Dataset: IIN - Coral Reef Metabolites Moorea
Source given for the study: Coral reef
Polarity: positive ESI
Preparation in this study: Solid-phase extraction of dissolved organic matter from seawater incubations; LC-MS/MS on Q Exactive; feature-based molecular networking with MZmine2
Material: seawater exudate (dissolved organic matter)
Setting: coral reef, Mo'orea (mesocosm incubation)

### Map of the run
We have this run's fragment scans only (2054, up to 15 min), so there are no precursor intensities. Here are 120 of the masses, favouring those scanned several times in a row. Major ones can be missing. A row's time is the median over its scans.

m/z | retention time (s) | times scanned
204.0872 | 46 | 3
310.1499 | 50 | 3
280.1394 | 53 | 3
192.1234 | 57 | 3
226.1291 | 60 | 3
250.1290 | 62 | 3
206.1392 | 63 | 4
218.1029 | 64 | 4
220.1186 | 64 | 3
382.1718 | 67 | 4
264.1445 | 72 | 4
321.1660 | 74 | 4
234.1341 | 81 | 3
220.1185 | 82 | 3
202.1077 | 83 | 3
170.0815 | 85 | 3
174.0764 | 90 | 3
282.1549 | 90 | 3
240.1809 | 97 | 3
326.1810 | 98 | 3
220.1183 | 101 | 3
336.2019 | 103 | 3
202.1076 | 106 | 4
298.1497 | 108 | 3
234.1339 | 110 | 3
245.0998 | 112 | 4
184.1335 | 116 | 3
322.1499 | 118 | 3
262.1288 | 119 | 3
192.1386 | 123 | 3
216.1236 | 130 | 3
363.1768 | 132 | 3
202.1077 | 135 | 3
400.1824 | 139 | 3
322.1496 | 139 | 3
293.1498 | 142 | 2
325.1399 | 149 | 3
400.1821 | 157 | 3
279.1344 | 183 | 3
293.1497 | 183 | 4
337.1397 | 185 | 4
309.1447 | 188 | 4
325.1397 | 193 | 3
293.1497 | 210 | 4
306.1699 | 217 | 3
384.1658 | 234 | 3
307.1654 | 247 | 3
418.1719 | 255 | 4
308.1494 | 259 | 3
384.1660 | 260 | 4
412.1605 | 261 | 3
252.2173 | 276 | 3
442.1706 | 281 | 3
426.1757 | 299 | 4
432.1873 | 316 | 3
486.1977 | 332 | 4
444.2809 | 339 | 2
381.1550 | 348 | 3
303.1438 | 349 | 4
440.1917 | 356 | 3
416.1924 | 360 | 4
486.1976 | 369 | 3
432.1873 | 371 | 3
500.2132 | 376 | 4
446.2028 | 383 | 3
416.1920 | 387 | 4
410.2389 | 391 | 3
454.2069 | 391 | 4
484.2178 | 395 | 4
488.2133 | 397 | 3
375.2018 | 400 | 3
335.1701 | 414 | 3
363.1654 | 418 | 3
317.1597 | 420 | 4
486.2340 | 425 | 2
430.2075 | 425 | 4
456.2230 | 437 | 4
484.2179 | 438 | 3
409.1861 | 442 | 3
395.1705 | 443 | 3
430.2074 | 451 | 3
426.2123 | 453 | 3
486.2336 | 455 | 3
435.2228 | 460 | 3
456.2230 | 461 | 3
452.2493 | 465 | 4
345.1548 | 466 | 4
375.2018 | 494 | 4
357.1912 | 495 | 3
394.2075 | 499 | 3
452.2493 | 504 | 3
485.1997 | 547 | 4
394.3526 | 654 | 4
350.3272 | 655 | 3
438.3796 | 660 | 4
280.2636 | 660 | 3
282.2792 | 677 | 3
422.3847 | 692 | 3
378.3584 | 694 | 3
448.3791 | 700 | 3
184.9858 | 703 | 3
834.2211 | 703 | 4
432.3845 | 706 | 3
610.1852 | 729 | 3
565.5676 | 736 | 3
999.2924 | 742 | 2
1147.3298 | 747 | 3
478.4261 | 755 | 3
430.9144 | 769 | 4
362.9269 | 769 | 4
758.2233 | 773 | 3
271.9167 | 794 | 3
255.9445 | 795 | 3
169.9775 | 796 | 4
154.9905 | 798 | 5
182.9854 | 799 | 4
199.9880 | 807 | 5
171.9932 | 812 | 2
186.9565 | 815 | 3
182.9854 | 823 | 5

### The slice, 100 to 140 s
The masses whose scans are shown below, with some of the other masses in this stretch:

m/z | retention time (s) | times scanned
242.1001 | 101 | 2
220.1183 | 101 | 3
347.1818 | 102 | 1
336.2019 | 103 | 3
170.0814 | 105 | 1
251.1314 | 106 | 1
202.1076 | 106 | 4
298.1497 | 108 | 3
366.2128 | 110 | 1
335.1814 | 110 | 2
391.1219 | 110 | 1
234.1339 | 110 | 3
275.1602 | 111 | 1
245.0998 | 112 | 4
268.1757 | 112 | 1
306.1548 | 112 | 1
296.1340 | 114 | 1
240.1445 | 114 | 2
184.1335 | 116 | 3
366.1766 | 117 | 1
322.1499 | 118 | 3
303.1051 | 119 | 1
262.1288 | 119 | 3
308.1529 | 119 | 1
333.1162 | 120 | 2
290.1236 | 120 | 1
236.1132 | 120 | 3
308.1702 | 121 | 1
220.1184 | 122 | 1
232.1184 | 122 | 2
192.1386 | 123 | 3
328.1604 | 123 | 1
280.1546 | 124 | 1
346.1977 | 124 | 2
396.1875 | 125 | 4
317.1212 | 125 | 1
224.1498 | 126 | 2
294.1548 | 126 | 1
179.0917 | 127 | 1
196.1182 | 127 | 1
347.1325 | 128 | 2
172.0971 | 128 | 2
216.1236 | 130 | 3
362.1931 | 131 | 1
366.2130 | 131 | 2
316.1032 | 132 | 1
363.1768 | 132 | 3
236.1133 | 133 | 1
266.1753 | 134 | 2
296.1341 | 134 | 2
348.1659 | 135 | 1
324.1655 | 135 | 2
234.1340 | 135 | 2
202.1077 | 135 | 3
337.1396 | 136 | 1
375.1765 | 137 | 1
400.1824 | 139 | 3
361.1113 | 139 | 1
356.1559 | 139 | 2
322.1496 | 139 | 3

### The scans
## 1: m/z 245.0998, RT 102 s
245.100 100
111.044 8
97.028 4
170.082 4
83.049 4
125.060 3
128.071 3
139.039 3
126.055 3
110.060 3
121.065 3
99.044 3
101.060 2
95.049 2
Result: Ion C9H18NaO6+, likely [M+Na]+ of C9H18O6; structure open. A better scan would help confirm this.
Assigned peaks: m/z 83.049 C5H7O+; m/z 95.049 C6H7O+; m/z 97.028 C5H5O2+; m/z 99.044 C5H7O2+; m/z 101.060 C5H9O2+ (C4H9NaO4 lost); m/z 111.044 C6H7O2+; m/z 121.065 C8H9O+; m/z 125.060 C7H9O2+; m/z 139.039 C7H7O3+; m/z 245.100 C9H18NaO6+ (precursor)

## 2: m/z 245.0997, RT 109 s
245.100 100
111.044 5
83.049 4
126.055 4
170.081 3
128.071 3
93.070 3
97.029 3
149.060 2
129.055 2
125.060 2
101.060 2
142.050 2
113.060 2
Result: Ion C9H18NaO6+, likely [M+Na]+ of C9H18O6; structure open.
Assigned peaks: m/z 83.049 C5H7O+; m/z 93.070 C7H9+; m/z 97.029 C5H5O2+; m/z 101.060 C5H9O2+ (C4H9NaO4 lost); m/z 111.044 C6H7O2+; m/z 113.060 C6H9O2+; m/z 125.060 C7H9O2+; m/z 129.055 C6H9O3+; m/z 149.060 C9H9O2+; m/z 245.100 C9H18NaO6+ (precursor)

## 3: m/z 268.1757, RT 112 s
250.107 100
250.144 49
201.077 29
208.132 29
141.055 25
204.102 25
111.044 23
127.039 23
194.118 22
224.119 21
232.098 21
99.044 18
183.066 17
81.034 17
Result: Composition C11H26NO6+; not identified further. A better scan would help confirm this.

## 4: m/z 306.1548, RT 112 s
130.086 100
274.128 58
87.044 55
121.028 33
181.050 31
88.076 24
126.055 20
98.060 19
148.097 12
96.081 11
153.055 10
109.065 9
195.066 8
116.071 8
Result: Best ion formula, uncertain: C13H24NO7+. The call may need more than this one scan.
Assigned peaks: m/z 87.044 C4H7O2+; m/z 88.076 C4H10NO+; m/z 96.081 C6H10N+; m/z 98.060 C5H8NO+; m/z 109.065 C7H9O+ (C6H15NO6 lost); m/z 116.071 C5H10NO2+ (C8H14O5 lost); m/z 121.028 C7H5O2+; m/z 126.055 C6H8NO2+ (C7H16O5 lost); m/z 130.086 C6H12NO2+ (C7H12O5 lost); m/z 148.097 C6H14NO3+ (C7H10O4 lost); m/z 153.055 C8H9O3+; m/z 195.066 C10H11O4+; m/z 274.128 C12H20NO6+ (CH4O lost)

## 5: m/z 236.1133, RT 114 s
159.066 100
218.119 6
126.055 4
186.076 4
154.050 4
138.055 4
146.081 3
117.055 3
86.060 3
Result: [M+NH4]+ of C9H14O6, probably triacetin, CC(=O)OCC(COC(C)=O)OC(C)=O.
Possible structures for C9H14O6 [M+NH4]+ (probability): triacetin, CC(=O)OCC(COC(C)=O)OC(C)=O (0.79); 1,1-diacetyloxypropan-2-yl acetate, CC(=O)OC(C)C(OC(C)=O)OC(C)=O (0.04); none of these (0.17)
Assigned peaks: m/z 159.066 C7H11O4+ (C2H7NO2 lost); m/z 186.076 C8H12NO4+

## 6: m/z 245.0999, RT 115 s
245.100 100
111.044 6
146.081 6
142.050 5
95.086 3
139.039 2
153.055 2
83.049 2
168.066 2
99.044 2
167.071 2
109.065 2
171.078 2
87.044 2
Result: Best ion formula, uncertain: C9H18NaO6+.
Assigned peaks: m/z 83.049 C5H7O+; m/z 87.044 C4H7O2+ (C5H11NaO4 lost); m/z 95.086 C7H11+; m/z 99.044 C5H7O2+; m/z 109.065 C7H9O+; m/z 111.044 C6H7O2+; m/z 139.039 C7H7O3+; m/z 153.055 C8H9O3+; m/z 167.071 C9H11O3+; m/z 245.100 C9H18NaO6+ (precursor)

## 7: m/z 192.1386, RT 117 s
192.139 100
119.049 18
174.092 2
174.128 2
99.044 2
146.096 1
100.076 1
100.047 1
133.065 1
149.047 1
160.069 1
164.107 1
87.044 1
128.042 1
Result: [M+H]+ of C12H17NO, probably DEET, CCN(CC)C(=O)c1cccc(C)c1. Class: Benzene and substituted derivatives.
Possible structures for C12H17NO [M+H]+ (probability): DEET, CCN(CC)C(=O)c1cccc(C)c1 (0.79); none of these (0.21)
Assigned peaks: m/z 100.076 C5H10NO+ (piece *C(=O)N(CC)CC); m/z 119.049 C8H7O+ (piece *C(=O)c1cccc(C)c1); m/z 133.065 C9H9O+ (C3H9N lost); m/z 146.096 C10H12N+ (C2H6O lost); m/z 164.107 C10H14NO+ (C2H4 lost); m/z 174.128 C12H16N+ (H2O lost); m/z 192.139 C12H18NO+ (precursor)

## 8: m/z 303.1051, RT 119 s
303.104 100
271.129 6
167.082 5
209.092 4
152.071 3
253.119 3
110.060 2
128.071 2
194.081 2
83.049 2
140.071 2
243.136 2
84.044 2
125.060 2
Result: Composition C11H20NaO8+; not identified further. This ion alone may not settle the call.

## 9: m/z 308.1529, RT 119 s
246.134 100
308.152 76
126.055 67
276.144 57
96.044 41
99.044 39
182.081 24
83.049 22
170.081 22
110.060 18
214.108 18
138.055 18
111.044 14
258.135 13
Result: Fragments with one fitting formula: 110.060 C6H8NO+, 99.044 C5H7O2+, 96.044 C5H6NO+, 83.049 C5H7O+.

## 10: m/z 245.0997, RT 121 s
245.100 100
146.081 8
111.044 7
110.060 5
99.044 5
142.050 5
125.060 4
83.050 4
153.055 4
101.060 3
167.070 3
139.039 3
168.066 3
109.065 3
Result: Fragments with one fitting formula: 168.066 C8H10NO3+, 110.060 C6H8NO+, 109.065 C7H9O+, 101.060 C5H9O2+, 83.050 C5H7O+.

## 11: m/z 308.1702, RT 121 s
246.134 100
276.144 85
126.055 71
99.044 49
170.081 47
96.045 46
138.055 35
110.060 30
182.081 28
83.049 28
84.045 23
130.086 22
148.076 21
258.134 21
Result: Neutral losses: CH4O to 276.144. Tentative formulas, best first: C13H26NO7+ 0.69. Assuming C13H26NO7+: assigned product ions: 276.144 C12H22NO6+, 258.134 C12H20NO5+, 246.134 C11H20NO5+, 99.044 C5H7O2+, 83.049 C5H7O+.

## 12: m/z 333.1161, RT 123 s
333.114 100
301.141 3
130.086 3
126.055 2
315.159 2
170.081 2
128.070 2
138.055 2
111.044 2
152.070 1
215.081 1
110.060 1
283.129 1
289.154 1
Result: Composition C12H22NaO9+; not identified further. This ion alone may not settle the call.

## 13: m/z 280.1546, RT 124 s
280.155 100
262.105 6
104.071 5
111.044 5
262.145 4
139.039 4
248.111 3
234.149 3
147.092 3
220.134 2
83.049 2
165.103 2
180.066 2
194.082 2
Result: Composition C15H22NO4+; not identified further.
Assigned peaks: m/z 83.049 C5H7O+ (C10H15NO3 lost); m/z 104.071 C4H10NO2+ (C11H12O2 lost); m/z 111.044 C6H7O2+ (C9H15NO2 lost); m/z 139.039 C7H7O3+ (C8H15NO lost); m/z 180.066 C9H10NO3+ (C6H12O lost); m/z 194.082 C10H12NO3+ (C5H10O lost); m/z 220.134 C13H18NO2+ (C2H4O2 lost); m/z 234.149 C14H20NO2+ (CH2O2 lost); m/z 262.145 C15H20NO3+ (H2O lost); m/z 280.155 C15H22NO4+ (precursor)

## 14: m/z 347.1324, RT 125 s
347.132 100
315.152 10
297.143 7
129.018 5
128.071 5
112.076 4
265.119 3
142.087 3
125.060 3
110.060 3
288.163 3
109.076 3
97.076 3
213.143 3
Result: Best ion formula, uncertain: C13H24NaO9+. A better scan would help confirm this.

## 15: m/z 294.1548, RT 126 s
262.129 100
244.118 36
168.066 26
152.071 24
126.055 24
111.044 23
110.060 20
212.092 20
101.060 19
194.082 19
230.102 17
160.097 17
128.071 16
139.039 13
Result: Neutral losses: CH4O to 262.129. Tentative formulas, best first: C12H24NO7+ 0.88. Assuming C12H24NO7+: assigned ions: 262.129 C11H20NO6+, 244.118 C11H18NO5+, 230.102 C10H16NO5+, 212.092 C10H14NO4+, 194.082 C10H12NO3+, 160.097 C7H14NO3+, 152.071 C8H10NO2+, 139.039 C7H7O3+, 111.044 C6H7O2+, 101.060 C5H9O2+.

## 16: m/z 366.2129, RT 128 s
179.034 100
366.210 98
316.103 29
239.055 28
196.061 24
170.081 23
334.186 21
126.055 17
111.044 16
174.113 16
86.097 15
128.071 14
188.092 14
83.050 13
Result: Neutral losses: CH4O to 334.186. Fragments with one fitting formula: 174.113 C8H16NO3+, 128.071 C6H10NO2+, 126.055 C6H8NO2+, 111.044 C6H7O2+, 86.097 C5H12N+, 83.050 C5H7O+.

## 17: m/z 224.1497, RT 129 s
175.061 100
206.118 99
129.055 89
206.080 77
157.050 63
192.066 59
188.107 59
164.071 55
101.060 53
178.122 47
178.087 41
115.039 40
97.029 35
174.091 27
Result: Unassigned.

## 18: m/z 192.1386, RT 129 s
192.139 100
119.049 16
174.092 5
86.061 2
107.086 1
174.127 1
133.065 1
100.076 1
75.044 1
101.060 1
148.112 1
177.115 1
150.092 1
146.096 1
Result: Composition C12H18NO+; not identified further. Class: Benzene and substituted derivatives. A better scan would help confirm this.
Assigned peaks: m/z 86.061 C4H8NO+ (C8H10 lost); m/z 100.076 C5H10NO+ (C7H8 lost); m/z 107.086 C8H11+ (C4H7NO lost); m/z 119.049 C8H7O+ (C4H11N lost); m/z 133.065 C9H9O+ (C3H9N lost); m/z 146.096 C10H12N+ (C2H6O lost); m/z 148.112 C10H14N+ (C2H4O lost); m/z 150.092 C9H12NO+ (C3H6 lost); m/z 174.127 C12H16N+ (H2O lost); m/z 192.139 C12H18NO+ (precursor)

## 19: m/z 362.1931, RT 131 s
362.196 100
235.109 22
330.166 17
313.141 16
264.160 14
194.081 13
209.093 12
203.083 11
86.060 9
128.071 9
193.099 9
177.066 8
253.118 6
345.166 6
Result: Neutral losses: NH3 to 345.166, CH4O to 330.166. Fragments with one fitting formula: 128.071 C6H10NO2+, 86.060 C4H8NO+.

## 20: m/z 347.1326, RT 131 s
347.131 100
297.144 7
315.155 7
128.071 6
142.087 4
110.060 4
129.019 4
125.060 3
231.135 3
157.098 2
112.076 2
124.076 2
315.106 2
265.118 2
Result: Best ion formula, uncertain: C13H24NaO9+. A better scan would help confirm this.

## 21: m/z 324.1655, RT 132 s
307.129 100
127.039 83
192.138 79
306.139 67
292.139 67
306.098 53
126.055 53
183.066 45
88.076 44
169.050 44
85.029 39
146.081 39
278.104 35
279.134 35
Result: Neutral losses: CH4O to 292.139. Fragments with one fitting formula: 146.081 C6H12NO3+, 88.076 C4H10NO+, 85.029 C4H5O2+.

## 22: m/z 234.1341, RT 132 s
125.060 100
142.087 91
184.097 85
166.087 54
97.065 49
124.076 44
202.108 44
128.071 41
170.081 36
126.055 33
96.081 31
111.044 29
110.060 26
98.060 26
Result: [M+H]+ of C10H19NO5; a weak lead is N-(4-hydroxy-2,5-dimethoxy-6-methyloxan-3-yl)acetamide, COC1OC(C)C(OC)C(O)C1NC(C)=O or something close to it. Class: Organooxygen compounds.
Assigned peaks: m/z 96.081 C6H10N+ (C4H10O5 lost); m/z 97.065 C6H9O+ (C4H11NO4 lost); m/z 98.060 C5H8NO+ (C5H12O4 lost); m/z 110.060 C6H8NO+; m/z 111.044 C6H7O2+; m/z 124.076 C7H10NO+; m/z 125.060 C7H9O2+; m/z 126.055 C6H8NO2+; m/z 128.071 C6H10NO2+ (C4H10O3 lost); m/z 142.087 C7H12NO2+ (C3H8O3 lost); m/z 166.087 C9H12NO2+; m/z 170.081 C8H12NO3+; m/z 184.097 C9H14NO3+; m/z 202.108 C9H16NO4+ (CH4O lost)

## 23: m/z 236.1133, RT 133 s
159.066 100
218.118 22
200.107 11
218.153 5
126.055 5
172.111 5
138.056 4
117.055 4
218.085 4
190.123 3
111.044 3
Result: [M+NH4]+ of C9H14O6, probably triacetin, CC(=O)OCC(COC(C)=O)OC(C)=O.
Possible structures for C9H14O6 [M+NH4]+ (probability): triacetin, CC(=O)OCC(COC(C)=O)OC(C)=O (0.80); 1,1-diacetyloxypropan-2-yl acetate, CC(=O)OC(C)C(OC(C)=O)OC(C)=O (0.04); none of these (0.16)
Assigned peaks: m/z 159.066 C7H11O4+ (C2H7NO2 lost)

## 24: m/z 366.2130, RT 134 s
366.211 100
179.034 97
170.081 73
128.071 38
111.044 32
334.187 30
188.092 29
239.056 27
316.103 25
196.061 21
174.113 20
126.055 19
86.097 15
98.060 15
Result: Neutral losses: CH4O to 334.187. Fragments with one fitting formula: 174.113 C8H16NO3+, 128.071 C6H10NO2+, 126.055 C6H8NO2+, 111.044 C6H7O2+, 98.060 C5H8NO+, 86.097 C5H12N+.

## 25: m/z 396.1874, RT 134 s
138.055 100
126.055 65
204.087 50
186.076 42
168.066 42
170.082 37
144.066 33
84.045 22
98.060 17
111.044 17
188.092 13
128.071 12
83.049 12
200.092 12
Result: [M+H]+ of C16H29NO10; a weak lead is COC1OC(C)C(OC2OC(CO)C(O)C(OC)C2NC(C)=O)C(O)C1O or something close to it.
Assigned peaks: m/z 83.049 C5H7O+; m/z 84.045 C4H6NO+; m/z 98.060 C5H8NO+; m/z 111.044 C6H7O2+; m/z 126.055 C6H8NO2+; m/z 128.071 C6H10NO2+; m/z 138.055 C7H8NO2+; m/z 144.066 C6H10NO3+; m/z 168.066 C8H10NO3+; m/z 170.082 C8H12NO3+; m/z 186.076 C8H12NO4+; m/z 188.092 C8H14NO4+; m/z 200.092 C9H14NO4+ (C7H16O6 lost); m/z 204.087 C8H14NO5+ (C8H16O5 lost)

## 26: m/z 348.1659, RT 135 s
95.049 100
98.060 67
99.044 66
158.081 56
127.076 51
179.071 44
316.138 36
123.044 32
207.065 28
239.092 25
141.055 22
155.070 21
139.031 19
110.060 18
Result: Best ion formula, uncertain: C15H26NO8+.
Possible structures for C15H25NO8 [M+H]+ (probability): COC(C(COC(C)=O)OC(C)=O)C(C(C)OC(C)=O)N(C)C=O (0.10); COC(C(COC(C)=O)OC(C)=O)C(NC(C)=O)C(C)OC(C)=O (0.05); none of these (0.85)
Assigned peaks: m/z 95.049 C6H7O+; m/z 98.060 C5H8NO+; m/z 99.044 C5H7O2+; m/z 110.060 C6H8NO+; m/z 123.044 C7H7O2+; m/z 127.076 C7H11O2+; m/z 141.055 C7H9O3+; m/z 155.070 C8H11O3+ (C7H15NO5 lost); m/z 158.081 C7H12NO3+ (C8H14O5 lost); m/z 179.071 C10H11O3+; m/z 239.092 C12H15O5+

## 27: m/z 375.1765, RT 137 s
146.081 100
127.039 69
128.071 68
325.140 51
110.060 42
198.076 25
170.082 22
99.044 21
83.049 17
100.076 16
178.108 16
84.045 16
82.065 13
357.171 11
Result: Ion C16H27N2O8+, likely [M+H]+ of C16H26N2O8; structure open.
Assigned peaks: m/z 82.065 C5H8N+; m/z 83.049 C5H7O+; m/z 84.045 C4H6NO+; m/z 99.044 C5H7O2+; m/z 100.076 C5H10NO+; m/z 110.060 C6H8NO+; m/z 127.039 C6H7O3+; m/z 128.071 C6H10NO2+; m/z 146.081 C6H12NO3+; m/z 170.082 C8H12NO3+; m/z 178.108 C7H16NO4+ (C9H11NO4 lost); m/z 198.076 C9H12NO4+ (C7H15NO4 lost); m/z 325.140 C15H21N2O6+

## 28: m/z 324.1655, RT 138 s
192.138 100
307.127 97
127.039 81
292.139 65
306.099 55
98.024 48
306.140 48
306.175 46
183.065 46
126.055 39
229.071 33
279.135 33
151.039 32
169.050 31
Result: Neutral losses: CH4O to 292.139. Fragments with one fitting formula: 98.024 C4H4NO2+.

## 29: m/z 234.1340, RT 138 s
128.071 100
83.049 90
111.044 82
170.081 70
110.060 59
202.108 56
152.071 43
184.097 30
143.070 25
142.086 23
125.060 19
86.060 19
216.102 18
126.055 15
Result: [M+H]+ of C10H19NO5; a weak lead is N-(4-hydroxy-2,5-dimethoxy-6-methyloxan-3-yl)acetamide, COC1OC(C)C(OC)C(O)C1NC(C)=O or something close to it.
Assigned peaks: m/z 83.049 C5H7O+ (C5H13NO4 lost); m/z 86.060 C4H8NO+ (C6H12O4 lost); m/z 110.060 C6H8NO+; m/z 111.044 C6H7O2+; m/z 125.060 C7H9O2+; m/z 126.055 C6H8NO2+; m/z 128.071 C6H10NO2+ (C4H10O3 lost); m/z 142.086 C7H12NO2+ (C3H8O3 lost); m/z 143.070 C7H11O3+ (C3H9NO2 lost); m/z 152.071 C8H10NO2+; m/z 170.081 C8H12NO3+; m/z 184.097 C9H14NO3+; m/z 202.108 C9H16NO4+ (CH4O lost)

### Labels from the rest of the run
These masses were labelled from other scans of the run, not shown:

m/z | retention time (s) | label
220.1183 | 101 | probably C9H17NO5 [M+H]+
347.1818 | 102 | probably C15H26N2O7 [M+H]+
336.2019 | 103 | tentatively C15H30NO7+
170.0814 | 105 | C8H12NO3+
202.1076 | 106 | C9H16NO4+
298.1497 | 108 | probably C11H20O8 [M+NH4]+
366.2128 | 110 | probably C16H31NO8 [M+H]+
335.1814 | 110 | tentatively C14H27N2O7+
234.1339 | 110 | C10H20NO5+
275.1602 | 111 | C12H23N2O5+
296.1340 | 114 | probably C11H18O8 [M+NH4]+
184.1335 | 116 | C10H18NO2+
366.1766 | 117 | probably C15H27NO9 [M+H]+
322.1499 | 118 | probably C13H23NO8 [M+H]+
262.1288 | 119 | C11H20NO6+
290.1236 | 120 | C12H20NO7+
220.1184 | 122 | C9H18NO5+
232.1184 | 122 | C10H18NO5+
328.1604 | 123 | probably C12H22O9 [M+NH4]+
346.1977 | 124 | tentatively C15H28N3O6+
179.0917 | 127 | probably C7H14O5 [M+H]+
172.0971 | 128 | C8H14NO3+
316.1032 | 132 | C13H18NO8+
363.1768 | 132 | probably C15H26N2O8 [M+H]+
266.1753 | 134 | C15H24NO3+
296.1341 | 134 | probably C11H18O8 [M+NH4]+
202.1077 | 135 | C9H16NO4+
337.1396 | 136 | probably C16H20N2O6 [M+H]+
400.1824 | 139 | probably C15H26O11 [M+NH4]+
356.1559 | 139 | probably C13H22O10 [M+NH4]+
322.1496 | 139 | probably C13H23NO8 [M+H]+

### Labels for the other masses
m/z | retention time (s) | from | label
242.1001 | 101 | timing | probably [M+Na]+ of the molecule that gives 220.1183 (C9H17NO5)
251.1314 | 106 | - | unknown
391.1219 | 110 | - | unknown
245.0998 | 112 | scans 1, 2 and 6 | probably C9H18O6 [M+Na]+
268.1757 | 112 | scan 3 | probably C11H26NO6+
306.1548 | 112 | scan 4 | tentatively C13H24NO7+
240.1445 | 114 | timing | probably [M+NH4]+ of the molecule that gives 245.0998 (C9H18O6)
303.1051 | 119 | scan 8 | probably C11H20NaO8+
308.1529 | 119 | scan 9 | unknown
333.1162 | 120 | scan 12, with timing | probably [M+Na]+ of the molecule that gives 328.1604 (C12H22O9)
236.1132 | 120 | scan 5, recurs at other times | likely triacetin, C9H14O6 [M+NH4]+ (perhaps background, or a peak's tail)
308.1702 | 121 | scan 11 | unknown
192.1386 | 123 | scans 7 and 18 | likely DEET, C12H17NO [M+H]+
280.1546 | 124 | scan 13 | C15H22NO4+
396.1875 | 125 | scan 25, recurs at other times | tentatively COC1OC(C)C(OC2OC(CO)C(O)C(OC)C2NC(C)=O)C(O)C1O or an isomer, C16H29NO10 [M+H]+ (perhaps background, or a peak's tail)
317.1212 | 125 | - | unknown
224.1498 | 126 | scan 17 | unknown
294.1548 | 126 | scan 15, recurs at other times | unknown (perhaps background, or a peak's tail)
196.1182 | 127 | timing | probably [M+NH4]+ of the molecule that gives 179.0917 (C7H14O5)
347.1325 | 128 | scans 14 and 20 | tentatively C13H24NaO9+
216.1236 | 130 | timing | probably [M+H-H2O]+ of the molecule that gives 234.1340 (C10H19NO5)
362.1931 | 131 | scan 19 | unknown
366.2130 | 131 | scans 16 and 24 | unknown
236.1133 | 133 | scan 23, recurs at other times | likely triacetin, C9H14O6 [M+NH4]+ (perhaps background, or a peak's tail)
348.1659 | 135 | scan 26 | tentatively C15H26NO8+
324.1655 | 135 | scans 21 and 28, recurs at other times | unknown (perhaps background, or a peak's tail)
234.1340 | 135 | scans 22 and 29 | tentatively N-(4-hydroxy-2,5-dimethoxy-6-methyloxan-3-yl)acetamide or an isomer, C10H19NO5 [M+H]+
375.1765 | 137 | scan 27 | probably C16H26N2O8 [M+H]+
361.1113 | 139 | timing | probably [M+Na]+ of the molecule that gives 356.1559 (C13H22O10)

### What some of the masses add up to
- At 101 s, 2 masses probably come from one molecule, C9H17NO5: 220.1183 [M+H]+ and 242.1001 [M+Na]+.
- At 112 s, 2 masses probably come from one molecule, C9H18O6: 245.0998 [M+Na]+ and 240.1445 [M+NH4]+.
- At 123 s, 2 masses probably come from one molecule, C12H22O9: 328.1604 [M+NH4]+ and 333.1162 [M+Na]+.
- At 127 s, 2 masses probably come from one molecule, C7H14O5: 179.0917 [M+H]+ and 196.1182 [M+NH4]+.
- At 135 s, 2 masses probably come from one molecule, tentatively N-(4-hydroxy-2,5-dimethoxy-6-methyloxan-3-yl)acetamide or an isomer (C10H19NO5): 234.1340 [M+H]+ and 216.1236 [M+H-H2O]+.
- At 139 s, 2 masses probably come from one molecule, C13H22O10: 356.1559 [M+NH4]+ and 361.1113 [M+Na]+.